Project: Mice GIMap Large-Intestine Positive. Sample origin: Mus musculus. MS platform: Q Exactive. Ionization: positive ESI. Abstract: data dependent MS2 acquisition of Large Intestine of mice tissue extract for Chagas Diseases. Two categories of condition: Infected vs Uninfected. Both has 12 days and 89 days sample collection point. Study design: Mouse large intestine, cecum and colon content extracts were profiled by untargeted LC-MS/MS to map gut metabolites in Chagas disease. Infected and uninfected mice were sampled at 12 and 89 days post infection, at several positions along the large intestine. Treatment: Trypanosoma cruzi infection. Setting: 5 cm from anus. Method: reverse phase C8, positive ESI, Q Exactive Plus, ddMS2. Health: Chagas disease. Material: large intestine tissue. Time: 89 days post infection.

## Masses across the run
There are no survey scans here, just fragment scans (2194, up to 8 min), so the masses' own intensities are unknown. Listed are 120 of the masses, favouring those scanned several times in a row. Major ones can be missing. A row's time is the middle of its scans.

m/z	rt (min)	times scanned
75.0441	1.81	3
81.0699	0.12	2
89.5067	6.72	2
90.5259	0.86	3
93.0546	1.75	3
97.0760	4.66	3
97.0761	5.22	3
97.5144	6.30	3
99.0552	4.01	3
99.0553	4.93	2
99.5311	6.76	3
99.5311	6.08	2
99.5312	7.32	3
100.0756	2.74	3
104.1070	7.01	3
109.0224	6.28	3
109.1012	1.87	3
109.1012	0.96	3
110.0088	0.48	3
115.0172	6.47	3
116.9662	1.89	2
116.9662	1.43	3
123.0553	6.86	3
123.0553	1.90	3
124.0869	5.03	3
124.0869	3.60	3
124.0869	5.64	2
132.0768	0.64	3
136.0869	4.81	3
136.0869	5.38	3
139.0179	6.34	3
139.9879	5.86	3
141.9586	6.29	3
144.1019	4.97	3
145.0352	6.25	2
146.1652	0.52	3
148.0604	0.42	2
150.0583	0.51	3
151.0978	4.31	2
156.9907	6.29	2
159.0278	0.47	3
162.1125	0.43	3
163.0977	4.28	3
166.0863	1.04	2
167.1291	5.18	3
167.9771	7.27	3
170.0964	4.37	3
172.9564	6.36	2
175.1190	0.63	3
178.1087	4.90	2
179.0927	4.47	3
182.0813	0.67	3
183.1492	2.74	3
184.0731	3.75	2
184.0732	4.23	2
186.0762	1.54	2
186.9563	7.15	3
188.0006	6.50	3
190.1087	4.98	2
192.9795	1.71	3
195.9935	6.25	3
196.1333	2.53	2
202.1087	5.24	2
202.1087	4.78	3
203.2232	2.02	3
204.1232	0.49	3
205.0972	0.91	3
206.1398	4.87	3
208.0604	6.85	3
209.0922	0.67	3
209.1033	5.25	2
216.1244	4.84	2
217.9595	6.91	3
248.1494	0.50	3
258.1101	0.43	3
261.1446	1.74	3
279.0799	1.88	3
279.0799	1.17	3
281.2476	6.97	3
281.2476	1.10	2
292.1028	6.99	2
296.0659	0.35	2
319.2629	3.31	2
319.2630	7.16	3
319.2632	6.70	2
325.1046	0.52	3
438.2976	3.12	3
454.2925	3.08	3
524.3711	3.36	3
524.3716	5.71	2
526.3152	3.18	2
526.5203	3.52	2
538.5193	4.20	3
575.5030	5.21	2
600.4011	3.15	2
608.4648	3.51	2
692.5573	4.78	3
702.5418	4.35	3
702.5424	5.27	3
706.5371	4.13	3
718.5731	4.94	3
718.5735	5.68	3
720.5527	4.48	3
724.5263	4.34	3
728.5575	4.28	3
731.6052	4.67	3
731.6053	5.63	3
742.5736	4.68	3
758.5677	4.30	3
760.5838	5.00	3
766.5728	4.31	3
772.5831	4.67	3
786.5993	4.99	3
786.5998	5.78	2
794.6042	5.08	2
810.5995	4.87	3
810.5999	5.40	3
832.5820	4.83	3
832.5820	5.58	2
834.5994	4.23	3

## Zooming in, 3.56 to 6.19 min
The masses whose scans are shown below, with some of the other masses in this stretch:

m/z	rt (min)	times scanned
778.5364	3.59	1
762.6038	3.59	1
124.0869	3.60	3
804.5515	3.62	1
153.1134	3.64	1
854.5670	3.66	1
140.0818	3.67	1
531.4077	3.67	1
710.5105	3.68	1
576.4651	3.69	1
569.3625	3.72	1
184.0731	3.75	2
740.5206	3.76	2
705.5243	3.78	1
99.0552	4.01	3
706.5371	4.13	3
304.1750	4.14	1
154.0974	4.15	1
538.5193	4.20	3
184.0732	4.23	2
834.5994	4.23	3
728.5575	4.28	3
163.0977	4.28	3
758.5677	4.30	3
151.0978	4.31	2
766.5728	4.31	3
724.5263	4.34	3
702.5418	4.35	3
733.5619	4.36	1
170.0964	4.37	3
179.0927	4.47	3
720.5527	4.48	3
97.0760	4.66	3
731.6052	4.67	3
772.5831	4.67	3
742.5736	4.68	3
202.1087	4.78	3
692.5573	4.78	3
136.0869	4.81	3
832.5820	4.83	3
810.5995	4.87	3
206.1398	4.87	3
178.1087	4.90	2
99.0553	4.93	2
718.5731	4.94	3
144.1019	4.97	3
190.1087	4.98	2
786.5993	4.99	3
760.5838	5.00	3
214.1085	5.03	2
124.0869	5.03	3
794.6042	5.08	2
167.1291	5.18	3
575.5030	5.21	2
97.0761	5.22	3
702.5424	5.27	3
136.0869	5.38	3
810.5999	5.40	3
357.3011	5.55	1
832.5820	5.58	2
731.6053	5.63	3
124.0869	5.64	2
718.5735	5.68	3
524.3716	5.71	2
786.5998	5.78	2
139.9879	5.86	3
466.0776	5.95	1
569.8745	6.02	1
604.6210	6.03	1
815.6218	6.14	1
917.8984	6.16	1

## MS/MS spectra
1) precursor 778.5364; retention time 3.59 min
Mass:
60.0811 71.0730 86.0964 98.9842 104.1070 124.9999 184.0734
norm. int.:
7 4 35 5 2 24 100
[M+H]+ of PC 36:6, C44H76NO8P (rule-based lipid annotation).
Peak assignments:
184.0734 C5H15NO4P+
124.9999 C2H6O4P+
98.9842 H4O4P+
86.0964 C5H12N+
60.0811 C3H10N+

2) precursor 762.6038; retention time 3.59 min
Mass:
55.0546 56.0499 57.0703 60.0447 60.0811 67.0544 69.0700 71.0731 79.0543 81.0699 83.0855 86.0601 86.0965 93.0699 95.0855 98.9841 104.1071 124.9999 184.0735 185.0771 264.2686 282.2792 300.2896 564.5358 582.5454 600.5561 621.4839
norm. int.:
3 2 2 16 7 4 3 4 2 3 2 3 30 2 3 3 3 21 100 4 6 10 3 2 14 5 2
Level 3: PC 34:0 | C42H84NO8P | [M+H]+.
Peak assignments:
600.5561 C36H74NO5+
582.5454 C36H72NO4+
282.2792 C18H36NO+
264.2686 C18H34N+
184.0735 C5H15NO4P+
124.9999 C2H6O4P+
86.0965 C5H12N+
60.0811 C3H10N+
60.0447 C2H6NO+

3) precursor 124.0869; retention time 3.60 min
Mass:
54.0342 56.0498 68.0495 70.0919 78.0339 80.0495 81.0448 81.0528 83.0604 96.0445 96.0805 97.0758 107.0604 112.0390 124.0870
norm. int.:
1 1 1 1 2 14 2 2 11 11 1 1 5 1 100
Composition C6H10N3+; not identified further.
Peak assignments:
124.0870 precursor
107.0604 C6H7N2+ (NH3 lost)
97.0758 C5H9N2+ (HCN lost)
83.0604 C4H7N2+ (C2H3N lost)
81.0448 C4H5N2+ (C2H5N lost)
80.0495 C5H6N+ (CH4N2 lost)
78.0339 C5H4N+ (CH6N2 lost)
68.0495 C4H6N+ (C2H4N2 lost)
56.0498 C3H6N+ (C3H4N2 lost)
54.0342 C3H4N+ (C3H6N2 lost)

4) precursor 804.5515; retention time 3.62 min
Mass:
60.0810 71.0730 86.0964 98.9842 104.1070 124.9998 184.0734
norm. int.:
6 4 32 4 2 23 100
Fragments are those of a phosphatidylcholine. Mass fits PC 38:7, C46H78NO8P, as [M+H]+.
Peak assignments:
184.0734 C5H15NO4P+
124.9998 C2H6O4P+
98.9842 H4O4P+
86.0964 C5H12N+
60.0810 C3H10N+

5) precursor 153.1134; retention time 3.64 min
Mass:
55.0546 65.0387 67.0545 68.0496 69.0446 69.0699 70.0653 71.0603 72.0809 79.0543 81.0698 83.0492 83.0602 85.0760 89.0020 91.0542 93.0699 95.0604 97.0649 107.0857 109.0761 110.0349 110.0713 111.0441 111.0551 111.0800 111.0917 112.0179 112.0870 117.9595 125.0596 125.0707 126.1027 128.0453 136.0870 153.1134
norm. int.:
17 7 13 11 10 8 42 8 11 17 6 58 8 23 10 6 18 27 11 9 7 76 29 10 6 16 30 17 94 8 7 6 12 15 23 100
Composition C7H13N4+; not identified further.
Peak assignments:
153.1134 precursor
136.0870 C7H10N3+ (NH3 lost)
126.1027 C6H12N3+ (HCN lost)
112.0870 C5H10N3+ (C2H3N lost)
111.0917 C6H11N2+ (CH2N2 lost)
110.0713 C5H8N3+ (C2H5N lost)
109.0761 C6H9N2+ (CH4N2 lost)
95.0604 C5H7N2+ (C2H6N2 lost)
85.0760 C4H9N2+ (C3H4N2 lost)
83.0602 C4H7N2+ (C3H6N2 lost)
72.0809 C4H10N+ (C3H3N3 lost)
71.0603 C3H7N2+ (C4H6N2 lost)
70.0653 C4H8N+ (C3H5N3 lost)
69.0699 C5H9+ (C2H4N4 lost)
69.0446 C3H5N2+ (C4H8N2 lost)
68.0496 C4H6N+ (C3H7N3 lost)
67.0545 C5H7+ (C2H6N4 lost)
65.0387 C5H5+ (C2H8N4 lost)
55.0546 C4H7+ (C3H6N4 lost)

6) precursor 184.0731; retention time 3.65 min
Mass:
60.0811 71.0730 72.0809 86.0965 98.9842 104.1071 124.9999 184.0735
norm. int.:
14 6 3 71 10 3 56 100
Composition C5H15NO4P+; not identified further. May be an in-source fragment.
Peak assignments:
184.0735 precursor
124.9999 C2H6O4P+ (C3H9N lost)
98.9842 H4O4P+ (C5H11N lost)
86.0965 C5H12N+ (H3PO4 lost)
72.0809 C4H10N+
60.0811 C3H10N+

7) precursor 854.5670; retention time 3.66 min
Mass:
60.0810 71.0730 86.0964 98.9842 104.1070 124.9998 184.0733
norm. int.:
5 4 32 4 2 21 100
Fragments are those of a phosphatidylcholine. Mass fits PC 42:10, C50H80NO8P, as [M+H]+.
Peak assignments:
184.0733 C5H15NO4P+
124.9998 C2H6O4P+
98.9842 H4O4P+
86.0964 C5H12N+
60.0810 C3H10N+

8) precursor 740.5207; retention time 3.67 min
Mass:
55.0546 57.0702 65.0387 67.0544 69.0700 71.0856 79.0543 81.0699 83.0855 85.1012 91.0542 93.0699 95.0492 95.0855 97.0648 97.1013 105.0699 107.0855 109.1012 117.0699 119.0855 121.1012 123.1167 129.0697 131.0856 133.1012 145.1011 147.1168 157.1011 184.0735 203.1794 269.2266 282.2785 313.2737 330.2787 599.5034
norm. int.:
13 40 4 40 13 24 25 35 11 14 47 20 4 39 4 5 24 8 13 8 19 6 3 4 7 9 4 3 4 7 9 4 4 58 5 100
Composition C41H75NO8P+; not identified further. Class: Glycerophospholipids.
Peak assignments:
599.5034 C39H67O4+
330.2787 C22H36NO+
313.2737 C19H37O3+
282.2785 C18H36NO+
203.1794 C15H23+
184.0735 C5H15NO4P+
133.1012 C10H13+
131.0856 C10H11+
121.1012 C9H13+
119.0855 C9H11+
117.0699 C9H9+
109.1012 C8H13+
107.0855 C8H11+
105.0699 C8H9+
97.1013 C7H13+
97.0648 C6H9O+
95.0855 C7H11+
95.0492 C6H7O+
93.0699 C7H9+
91.0542 C7H7+
85.1012 C6H13+
83.0855 C6H11+
81.0699 C6H9+
79.0543 C6H7+
71.0856 C5H11+
69.0700 C5H9+
67.0544 C5H7+
57.0702 C4H9+
55.0546 C4H7+

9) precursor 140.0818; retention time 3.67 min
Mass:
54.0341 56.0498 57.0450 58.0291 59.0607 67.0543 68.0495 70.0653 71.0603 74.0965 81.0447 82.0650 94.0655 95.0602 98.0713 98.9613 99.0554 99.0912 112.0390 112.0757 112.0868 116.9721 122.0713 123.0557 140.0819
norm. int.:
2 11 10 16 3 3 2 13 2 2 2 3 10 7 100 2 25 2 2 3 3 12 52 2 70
Ion C6H10N3O+, likely [M+H]+ of C6H9N3O; structure open.
Peak assignments:
140.0819 precursor
122.0713 C6H8N3+ (H2O lost)
99.0554 C4H7N2O+ (C2H3N lost)
98.0713 C4H8N3+ (C2H2O lost)
95.0602 C5H7N2+ (CH3NO lost)
70.0653 C4H8N+ (C2H2N2O lost)
58.0291 C2H4NO+ (C4H6N2 lost)
57.0450 C2H5N2+ (C4H5NO lost)
56.0498 C3H6N+ (C3H4N2O lost)

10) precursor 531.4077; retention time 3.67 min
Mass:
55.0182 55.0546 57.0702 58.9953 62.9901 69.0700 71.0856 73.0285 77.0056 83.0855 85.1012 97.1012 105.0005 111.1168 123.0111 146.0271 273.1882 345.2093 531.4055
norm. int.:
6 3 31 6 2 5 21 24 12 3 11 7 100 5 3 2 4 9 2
[M+H]+ of C30H58O5S; probably CCCCCCCCCCCCOC(=O)CCSCCC(=O)OCCCCCCC(O)CCCCC or a near isomer. Class: Carboxylic acids and derivatives.
Peak assignments:
531.4055 precursor
345.2093 C18H33O4S+
111.1168 C8H15+
105.0005 C3H5O2S+
97.1012 C7H13+
85.1012 C6H13+
77.0056 C2H5OS+
73.0285 C3H5O2+
71.0856 C5H11+
69.0700 C5H9+
58.9953 C2H3S+
57.0702 C4H9+
55.0182 C3H3O+

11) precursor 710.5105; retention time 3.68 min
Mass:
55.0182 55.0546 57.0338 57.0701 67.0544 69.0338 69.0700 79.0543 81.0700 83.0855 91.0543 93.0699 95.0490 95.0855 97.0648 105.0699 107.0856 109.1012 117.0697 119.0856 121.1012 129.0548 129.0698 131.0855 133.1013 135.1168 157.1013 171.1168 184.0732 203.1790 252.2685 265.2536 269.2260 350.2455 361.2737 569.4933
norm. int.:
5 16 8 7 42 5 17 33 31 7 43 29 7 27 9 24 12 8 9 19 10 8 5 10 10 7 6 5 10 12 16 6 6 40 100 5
Composition C40H73NO7P+; not identified further. Class: Glycerophospholipids.
Peak assignments:
569.4933 C38H65O3+
361.2737 C23H37O3+
350.2455 C17H37NO4P+
269.2260 C20H29+
265.2536 C18H33O+
252.2685 C17H34N+
203.1790 C15H23+
184.0732 C5H15NO4P+
171.1168 C13H15+
157.1013 C12H13+
135.1168 C10H15+
133.1013 C10H13+
131.0855 C10H11+
129.0698 C10H9+
129.0548 C6H9O3+
121.1012 C9H13+
119.0856 C9H11+
117.0697 C9H9+
109.1012 C8H13+
107.0856 C8H11+
105.0699 C8H9+
97.0648 C6H9O+
95.0855 C7H11+
95.0490 C6H7O+
93.0699 C7H9+
91.0543 C7H7+
83.0855 C6H11+
81.0700 C6H9+
79.0543 C6H7+
69.0700 C5H9+
69.0338 C4H5O+
67.0544 C5H7+
57.0701 C4H9+
57.0338 C3H5O+
55.0546 C4H7+
55.0182 C3H3O+

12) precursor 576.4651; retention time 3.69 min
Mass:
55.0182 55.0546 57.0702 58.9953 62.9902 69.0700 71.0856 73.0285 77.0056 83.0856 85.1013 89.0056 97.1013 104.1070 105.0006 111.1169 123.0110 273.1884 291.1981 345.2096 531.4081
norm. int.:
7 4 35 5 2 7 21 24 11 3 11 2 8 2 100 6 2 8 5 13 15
Ion C32H66NO5S+, likely [M+NH4]+ of C32H62O5S; structure open. Class: Carboxylic acids and derivatives.
Peak assignments:
531.4081 C30H59O5S+ (C2H7N lost)
273.1884 C15H29O2S+
111.1169 C8H15+
105.0006 C3H5O2S+
97.1013 C7H13+
85.1013 C6H13+
77.0056 C2H5OS+
73.0285 C3H5O2+
71.0856 C5H11+
69.0700 C5H9+
58.9953 C2H3S+
57.0702 C4H9+
55.0182 C3H3O+
Candidates for C32H62O5S [M+NH4]+, with the chance of each:
CCCCCCCCCCCCCCOC(=O)CCS(=O)CCC(=O)OCCCCCCCCCCCC (in silico): 20%
none of these: 80%

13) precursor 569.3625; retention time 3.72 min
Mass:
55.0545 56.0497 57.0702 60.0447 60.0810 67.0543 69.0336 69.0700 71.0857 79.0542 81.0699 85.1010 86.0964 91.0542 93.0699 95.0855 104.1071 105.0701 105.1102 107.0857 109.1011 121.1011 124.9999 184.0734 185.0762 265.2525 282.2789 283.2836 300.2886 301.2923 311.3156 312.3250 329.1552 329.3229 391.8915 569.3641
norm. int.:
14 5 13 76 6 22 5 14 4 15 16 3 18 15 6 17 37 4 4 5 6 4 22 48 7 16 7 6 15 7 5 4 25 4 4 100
Elutes with scan 10, and the two masses fit one molecule, C30H58O5S, as [M+H]+ there and [M+K]+ here. Going by this scan only: By mass alone: 121.1011 C9H13+, 109.1011 C8H13+, 107.0857 C8H11+, 105.0701 C8H9+, 104.1071 C5H14NO+, 95.0855 C7H11+, 93.0699 C7H9+, 91.0542 C7H7+, 86.0964 C5H12N+, 81.0699 C6H9+, 79.0542 C6H7+, 71.0857 C5H11+, 69.0700 C5H9+, 69.0336 C4H5O+, 67.0543 C5H7+, 60.0810 C3H10N+, 60.0447 C2H6NO+, 57.0702 C4H9+, 56.0497 C3H6N+, 55.0545 C4H7+. Commonly read as 104.1071 (choline), 91.0542 (benzyl or tropylium), though other structures fit.

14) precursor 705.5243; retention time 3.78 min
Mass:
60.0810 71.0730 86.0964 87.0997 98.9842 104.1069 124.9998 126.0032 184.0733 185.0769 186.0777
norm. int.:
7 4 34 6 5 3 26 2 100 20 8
By mass alone: 86.0964 C5H12N+, 60.0810 C3H10N+.

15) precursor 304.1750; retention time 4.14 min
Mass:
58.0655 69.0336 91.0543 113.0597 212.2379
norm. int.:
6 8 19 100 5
Likely C=C(C)C(=O)OCCOCCOCCOC(=O)C(=C)C (C14H22O6, [M+NH4]+). Class: Carboxylic acids and derivatives.
Peak assignments:
113.0597 C6H9O2+ from *CCOC(=O)C(=C)C
91.0543 C7H7+
69.0336 C4H5O+ from *C(=O)C(=C)C
Candidates for C14H22O6 [M+NH4]+, with the chance of each:
C=C(C)C(=O)OCCOCCOCCOC(=O)C(=C)C: 75%
none of these: 25%

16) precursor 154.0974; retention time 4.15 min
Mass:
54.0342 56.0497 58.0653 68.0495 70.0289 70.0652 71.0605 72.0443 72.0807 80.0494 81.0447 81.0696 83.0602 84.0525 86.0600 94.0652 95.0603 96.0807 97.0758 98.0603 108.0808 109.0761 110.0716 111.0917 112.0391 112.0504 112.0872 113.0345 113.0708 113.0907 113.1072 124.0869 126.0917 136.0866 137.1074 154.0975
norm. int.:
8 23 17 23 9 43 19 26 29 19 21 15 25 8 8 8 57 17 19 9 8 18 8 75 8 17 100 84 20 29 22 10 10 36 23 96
Ion C7H12N3O+, likely [M+H]+ of C7H11N3O; structure open.
Peak assignments:
154.0975 precursor
136.0866 C7H10N3+ (H2O lost)
124.0869 C6H10N3+ (CH2O lost)
113.0708 C5H9N2O+ (C2H3N lost)
112.0872 C5H10N3+ (C2H2O lost)
112.0504 C4H6N3O+ (C3H6 lost)
111.0917 C6H11N2+ (HNCO lost)
110.0716 C5H8N3+ (C2H4O lost)
109.0761 C6H9N2+ (CH3NO lost)
98.0603 C5H8NO+ (C2H4N2 lost)
97.0758 C5H9N2+ (C2H3NO lost)
96.0807 C6H10N+ (CH2N2O lost)
95.0603 C5H7N2+ (C2H5NO lost)
94.0652 C6H8N+ (CH4N2O lost)
86.0600 C4H8NO+ (C3H4N2 lost)
83.0602 C4H7N2+ (C3H5NO lost)
81.0696 C6H9+ (CH3N3O lost)
81.0447 C4H5N2+ (C3H7NO lost)
80.0494 C5H6N+ (C2H6N2O lost)
72.0807 C4H10N+ (C3H2N2O lost)
72.0443 C3H6NO+ (C4H6N2 lost)
71.0605 C3H7N2+ (C4H5NO lost)
70.0652 C4H8N+ (C3H4N2O lost)
70.0289 C3H4NO+ (C4H8N2 lost)
68.0495 C4H6N+ (C3H6N2O lost)
58.0653 C3H8N+ (C4H4N2O lost)
56.0497 C3H6N+ (C4H6N2O lost)
54.0342 C3H4N+
Candidates for C7H11N3O [M+H]+, with the chance of each:
N-Acetylhistamine, CC(=O)NCCc1c[nH]cn1: 37%
none of these: 63%

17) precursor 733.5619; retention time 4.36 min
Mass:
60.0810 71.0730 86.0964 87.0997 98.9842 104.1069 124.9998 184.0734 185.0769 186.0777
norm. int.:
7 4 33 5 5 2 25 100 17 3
By mass alone: 86.0964 C5H12N+, 60.0810 C3H10N+.

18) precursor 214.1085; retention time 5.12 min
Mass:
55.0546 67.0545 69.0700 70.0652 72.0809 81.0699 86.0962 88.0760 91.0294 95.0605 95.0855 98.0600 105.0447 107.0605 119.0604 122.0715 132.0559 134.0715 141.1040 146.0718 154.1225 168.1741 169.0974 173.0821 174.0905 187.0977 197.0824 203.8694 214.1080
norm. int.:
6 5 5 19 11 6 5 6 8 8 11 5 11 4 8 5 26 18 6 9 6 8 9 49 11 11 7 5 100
Composition C11H12N5+; not identified further.
Peak assignments:
214.1080 precursor
197.0824 C11H9N4+ (NH3 lost)
187.0977 C10H11N4+ (HCN lost)
174.0905 C9H10N4+•
173.0821 C9H9N4+ (C2H3N lost)
146.0718 C8H8N3+ (C3H4N2 lost)
134.0715 C7H8N3+ (C4H4N2 lost)
132.0559 C7H6N3+ (C4H6N2 lost)
122.0715 C6H8N3+ (C5H4N2 lost)
119.0604 C7H7N2+ (C4H5N3 lost)
107.0605 C6H7N2+
105.0447 C6H5N2+
95.0605 C5H7N2+
91.0294 C5H3N2+
81.0699 C6H9+
70.0652 C4H8N+
69.0700 C5H9+
67.0545 C5H7+
55.0546 C4H7+

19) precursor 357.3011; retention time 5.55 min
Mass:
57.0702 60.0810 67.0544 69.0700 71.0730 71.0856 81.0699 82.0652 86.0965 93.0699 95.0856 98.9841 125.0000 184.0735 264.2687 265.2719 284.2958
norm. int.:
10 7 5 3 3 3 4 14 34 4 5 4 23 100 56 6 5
By mass alone: 95.0856 C7H11+, 86.0965 C5H12N+, 82.0652 C5H8N+, 60.0810 C3H10N+, 57.0702 C4H9+.

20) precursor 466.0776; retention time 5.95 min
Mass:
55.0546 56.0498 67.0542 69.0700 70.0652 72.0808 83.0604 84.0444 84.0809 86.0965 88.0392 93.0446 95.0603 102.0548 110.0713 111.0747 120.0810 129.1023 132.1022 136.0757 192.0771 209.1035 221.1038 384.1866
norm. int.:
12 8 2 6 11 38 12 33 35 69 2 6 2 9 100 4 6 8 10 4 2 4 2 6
By mass alone: 132.1022 C6H14NO2+, 129.1023 C6H13N2O+, 120.0810 C8H10N+, 110.0713 C5H8N3+, 102.0548 C4H8NO2+, 93.0446 C5H5N2+, 86.0965 C5H12N+, 84.0809 C5H10N+, 84.0444 C4H6NO+, 83.0604 C4H7N2+, 72.0808 C4H10N+, 70.0652 C4H8N+, 69.0700 C5H9+, 56.0498 C3H6N+, 55.0546 C4H7+. Commonly read as 110.0713 (histidine immonium), 86.0965 (leucine or isoleucine immonium), 84.0809 (lysine or pipecolate immonium), though other structures fit.

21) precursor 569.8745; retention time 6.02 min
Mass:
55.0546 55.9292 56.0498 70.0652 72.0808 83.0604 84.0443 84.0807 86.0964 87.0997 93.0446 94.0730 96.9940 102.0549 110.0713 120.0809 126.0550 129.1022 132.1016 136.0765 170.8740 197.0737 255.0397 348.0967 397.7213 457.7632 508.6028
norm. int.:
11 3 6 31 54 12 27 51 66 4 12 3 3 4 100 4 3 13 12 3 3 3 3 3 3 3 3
By mass alone: 132.1016 C6H14NO2+, 129.1022 C6H13N2O+, 110.0713 C5H8N3+, 93.0446 C5H5N2+, 86.0964 C5H12N+, 84.0807 C5H10N+, 84.0443 C4H6NO+, 83.0604 C4H7N2+, 72.0808 C4H10N+, 70.0652 C4H8N+, 56.0498 C3H6N+, 55.0546 C4H7+. Commonly read as 110.0713 (histidine immonium), 86.0964 (leucine or isoleucine immonium), 84.0807 (lysine or pipecolate immonium), though other structures fit.

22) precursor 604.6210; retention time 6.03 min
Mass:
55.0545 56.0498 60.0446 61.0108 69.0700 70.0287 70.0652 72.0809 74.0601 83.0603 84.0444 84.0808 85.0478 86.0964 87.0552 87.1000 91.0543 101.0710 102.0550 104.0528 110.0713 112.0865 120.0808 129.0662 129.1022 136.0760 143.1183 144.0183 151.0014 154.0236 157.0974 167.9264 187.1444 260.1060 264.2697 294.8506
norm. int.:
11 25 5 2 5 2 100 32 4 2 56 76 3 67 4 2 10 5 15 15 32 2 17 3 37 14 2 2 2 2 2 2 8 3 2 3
By mass alone: 136.0760 C8H10NO+, 129.1022 C6H13N2O+, 120.0808 C8H10N+, 110.0713 C5H8N3+, 102.0550 C4H8NO2+, 91.0543 C7H7+, 86.0964 C5H12N+, 84.0808 C5H10N+, 84.0444 C4H6NO+, 72.0809 C4H10N+, 70.0652 C4H8N+, 56.0498 C3H6N+, 55.0545 C4H7+. Commonly read as 120.0808 (phenylalanine immonium), 110.0713 (histidine immonium), 86.0964 (leucine or isoleucine immonium), though other structures fit.

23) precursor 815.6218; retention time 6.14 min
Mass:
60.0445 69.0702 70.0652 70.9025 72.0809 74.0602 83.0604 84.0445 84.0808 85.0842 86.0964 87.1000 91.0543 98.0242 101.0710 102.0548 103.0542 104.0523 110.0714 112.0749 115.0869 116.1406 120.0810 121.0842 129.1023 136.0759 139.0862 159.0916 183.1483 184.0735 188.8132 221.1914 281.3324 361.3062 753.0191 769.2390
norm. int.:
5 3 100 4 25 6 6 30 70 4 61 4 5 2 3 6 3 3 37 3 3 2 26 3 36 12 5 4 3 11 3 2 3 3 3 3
By mass alone: 139.0862 C7H11N2O+, 136.0759 C8H10NO+, 129.1023 C6H13N2O+, 120.0810 C8H10N+, 110.0714 C5H8N3+, 102.0548 C4H8NO2+, 91.0543 C7H7+, 86.0964 C5H12N+, 84.0808 C5H10N+, 84.0445 C4H6NO+, 83.0604 C4H7N2+, 74.0602 C3H8NO+, 72.0809 C4H10N+, 70.0652 C4H8N+. Commonly read as 120.0810 (phenylalanine immonium), 110.0714 (histidine immonium), 84.0808 (lysine or pipecolate immonium), though other structures fit.

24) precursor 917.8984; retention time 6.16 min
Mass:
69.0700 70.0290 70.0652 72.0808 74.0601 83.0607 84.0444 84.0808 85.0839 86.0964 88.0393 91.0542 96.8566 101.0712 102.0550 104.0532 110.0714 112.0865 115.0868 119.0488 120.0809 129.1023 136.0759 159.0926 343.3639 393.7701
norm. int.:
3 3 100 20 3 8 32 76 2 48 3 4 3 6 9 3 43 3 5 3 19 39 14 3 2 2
By mass alone: 136.0759 C8H10NO+, 129.1023 C6H13N2O+, 120.0809 C8H10N+, 115.0868 C5H11N2O+, 110.0714 C5H8N3+, 102.0550 C4H8NO2+, 101.0712 C4H9N2O+, 86.0964 C5H12N+, 84.0808 C5H10N+, 84.0444 C4H6NO+, 83.0607 C4H7N2+, 72.0808 C4H10N+, 70.0652 C4H8N+. Commonly read as 120.0809 (phenylalanine immonium), 110.0714 (histidine immonium), 86.0964 (leucine or isoleucine immonium), though other structures fit.

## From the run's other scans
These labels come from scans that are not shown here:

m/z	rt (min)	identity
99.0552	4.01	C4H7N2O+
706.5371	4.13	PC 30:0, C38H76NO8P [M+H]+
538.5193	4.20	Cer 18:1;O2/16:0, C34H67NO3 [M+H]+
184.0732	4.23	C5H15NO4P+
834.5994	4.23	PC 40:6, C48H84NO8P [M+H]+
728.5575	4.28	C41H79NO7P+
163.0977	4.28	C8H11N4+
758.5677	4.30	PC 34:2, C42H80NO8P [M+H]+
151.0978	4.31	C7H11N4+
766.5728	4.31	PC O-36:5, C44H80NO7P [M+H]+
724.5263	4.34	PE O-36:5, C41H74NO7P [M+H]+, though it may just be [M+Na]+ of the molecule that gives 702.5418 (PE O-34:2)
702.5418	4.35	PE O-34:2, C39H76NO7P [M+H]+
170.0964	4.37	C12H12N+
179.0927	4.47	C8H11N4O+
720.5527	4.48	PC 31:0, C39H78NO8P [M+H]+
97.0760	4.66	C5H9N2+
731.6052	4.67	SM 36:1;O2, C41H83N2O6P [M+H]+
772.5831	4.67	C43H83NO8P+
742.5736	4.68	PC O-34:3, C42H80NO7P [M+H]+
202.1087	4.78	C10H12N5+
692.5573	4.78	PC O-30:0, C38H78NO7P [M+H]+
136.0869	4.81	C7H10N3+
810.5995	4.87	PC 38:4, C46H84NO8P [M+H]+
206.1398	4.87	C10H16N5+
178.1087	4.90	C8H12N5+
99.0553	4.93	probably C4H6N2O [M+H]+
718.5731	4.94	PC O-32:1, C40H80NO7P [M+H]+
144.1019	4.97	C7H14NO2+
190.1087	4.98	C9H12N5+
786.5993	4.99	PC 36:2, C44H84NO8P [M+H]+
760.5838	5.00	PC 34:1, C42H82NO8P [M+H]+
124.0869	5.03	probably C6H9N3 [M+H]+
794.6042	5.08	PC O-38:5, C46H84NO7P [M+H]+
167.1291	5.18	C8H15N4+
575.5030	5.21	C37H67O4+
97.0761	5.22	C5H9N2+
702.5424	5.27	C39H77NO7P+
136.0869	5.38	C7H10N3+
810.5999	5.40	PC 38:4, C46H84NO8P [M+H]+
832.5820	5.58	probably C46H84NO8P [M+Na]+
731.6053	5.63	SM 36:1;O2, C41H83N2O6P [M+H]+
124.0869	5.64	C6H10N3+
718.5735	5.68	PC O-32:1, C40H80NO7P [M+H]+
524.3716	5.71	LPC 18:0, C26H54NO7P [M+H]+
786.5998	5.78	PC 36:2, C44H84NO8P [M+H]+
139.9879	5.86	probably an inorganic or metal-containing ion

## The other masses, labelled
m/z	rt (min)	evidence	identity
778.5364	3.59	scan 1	PC 36:6, C44H76NO8P [M+H]+
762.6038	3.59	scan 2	PC 34:0, C42H84NO8P [M+H]+
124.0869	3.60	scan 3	C6H10N3+
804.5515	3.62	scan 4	PC 38:7, C46H78NO8P [M+H]+
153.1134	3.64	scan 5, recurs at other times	C7H13N4+ (perhaps background, or a peak's tail)
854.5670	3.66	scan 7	PC 42:10, C50H80NO8P [M+H]+
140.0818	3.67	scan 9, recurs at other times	probably C6H9N3O [M+H]+ (perhaps background, or a peak's tail)
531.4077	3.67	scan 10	likely CCCCCCCCCCCCOC(=O)CCSCCC(=O)OCCCCCCC(O)CCCCC or an isomer, C30H58O5S [M+H]+, usually a lab contaminant
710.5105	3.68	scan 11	C40H73NO7P+
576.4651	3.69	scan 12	probably C32H62O5S [M+NH4]+
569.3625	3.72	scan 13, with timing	probably [M+K]+ of the molecule that gives 531.4077 (likely CCCCCCCCCCCCOC(=O)CCSCCC(=O)OCCCCCCC(O)CCCCC or an isomer), usually a lab contaminant
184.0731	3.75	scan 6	C5H15NO4P+
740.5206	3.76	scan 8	C41H75NO8P+
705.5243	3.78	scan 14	unknown
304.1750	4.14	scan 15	likely C=C(C)C(=O)OCCOCCOCCOC(=O)C(=C)C, C14H22O6 [M+NH4]+, usually a lab contaminant
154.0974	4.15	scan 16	probably C7H11N3O [M+H]+
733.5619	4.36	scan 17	unknown
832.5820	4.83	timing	probably [M+Na]+ of the molecule that gives 810.5995 (PC 38:4)
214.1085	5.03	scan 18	C11H12N5+
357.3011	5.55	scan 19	unknown
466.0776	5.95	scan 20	unknown
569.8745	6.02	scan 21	unknown
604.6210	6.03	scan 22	unknown
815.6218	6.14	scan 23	unknown
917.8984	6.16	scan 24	unknown

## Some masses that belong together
- At 3.67 min, 2 masses probably come from one molecule, likely CCCCCCCCCCCCOC(=O)CCSCCC(=O)OCCCCCCC(O)CCCCC or an isomer (C30H58O5S), usually a lab contaminant: 531.4077 [M+H]+ and 569.3625 [M+K]+.
- At 4.87 min, 2 masses probably come from one molecule, PC 38:4 (C46H84NO8P): 810.5995 [M+H]+ and 832.5820 [M+Na]+.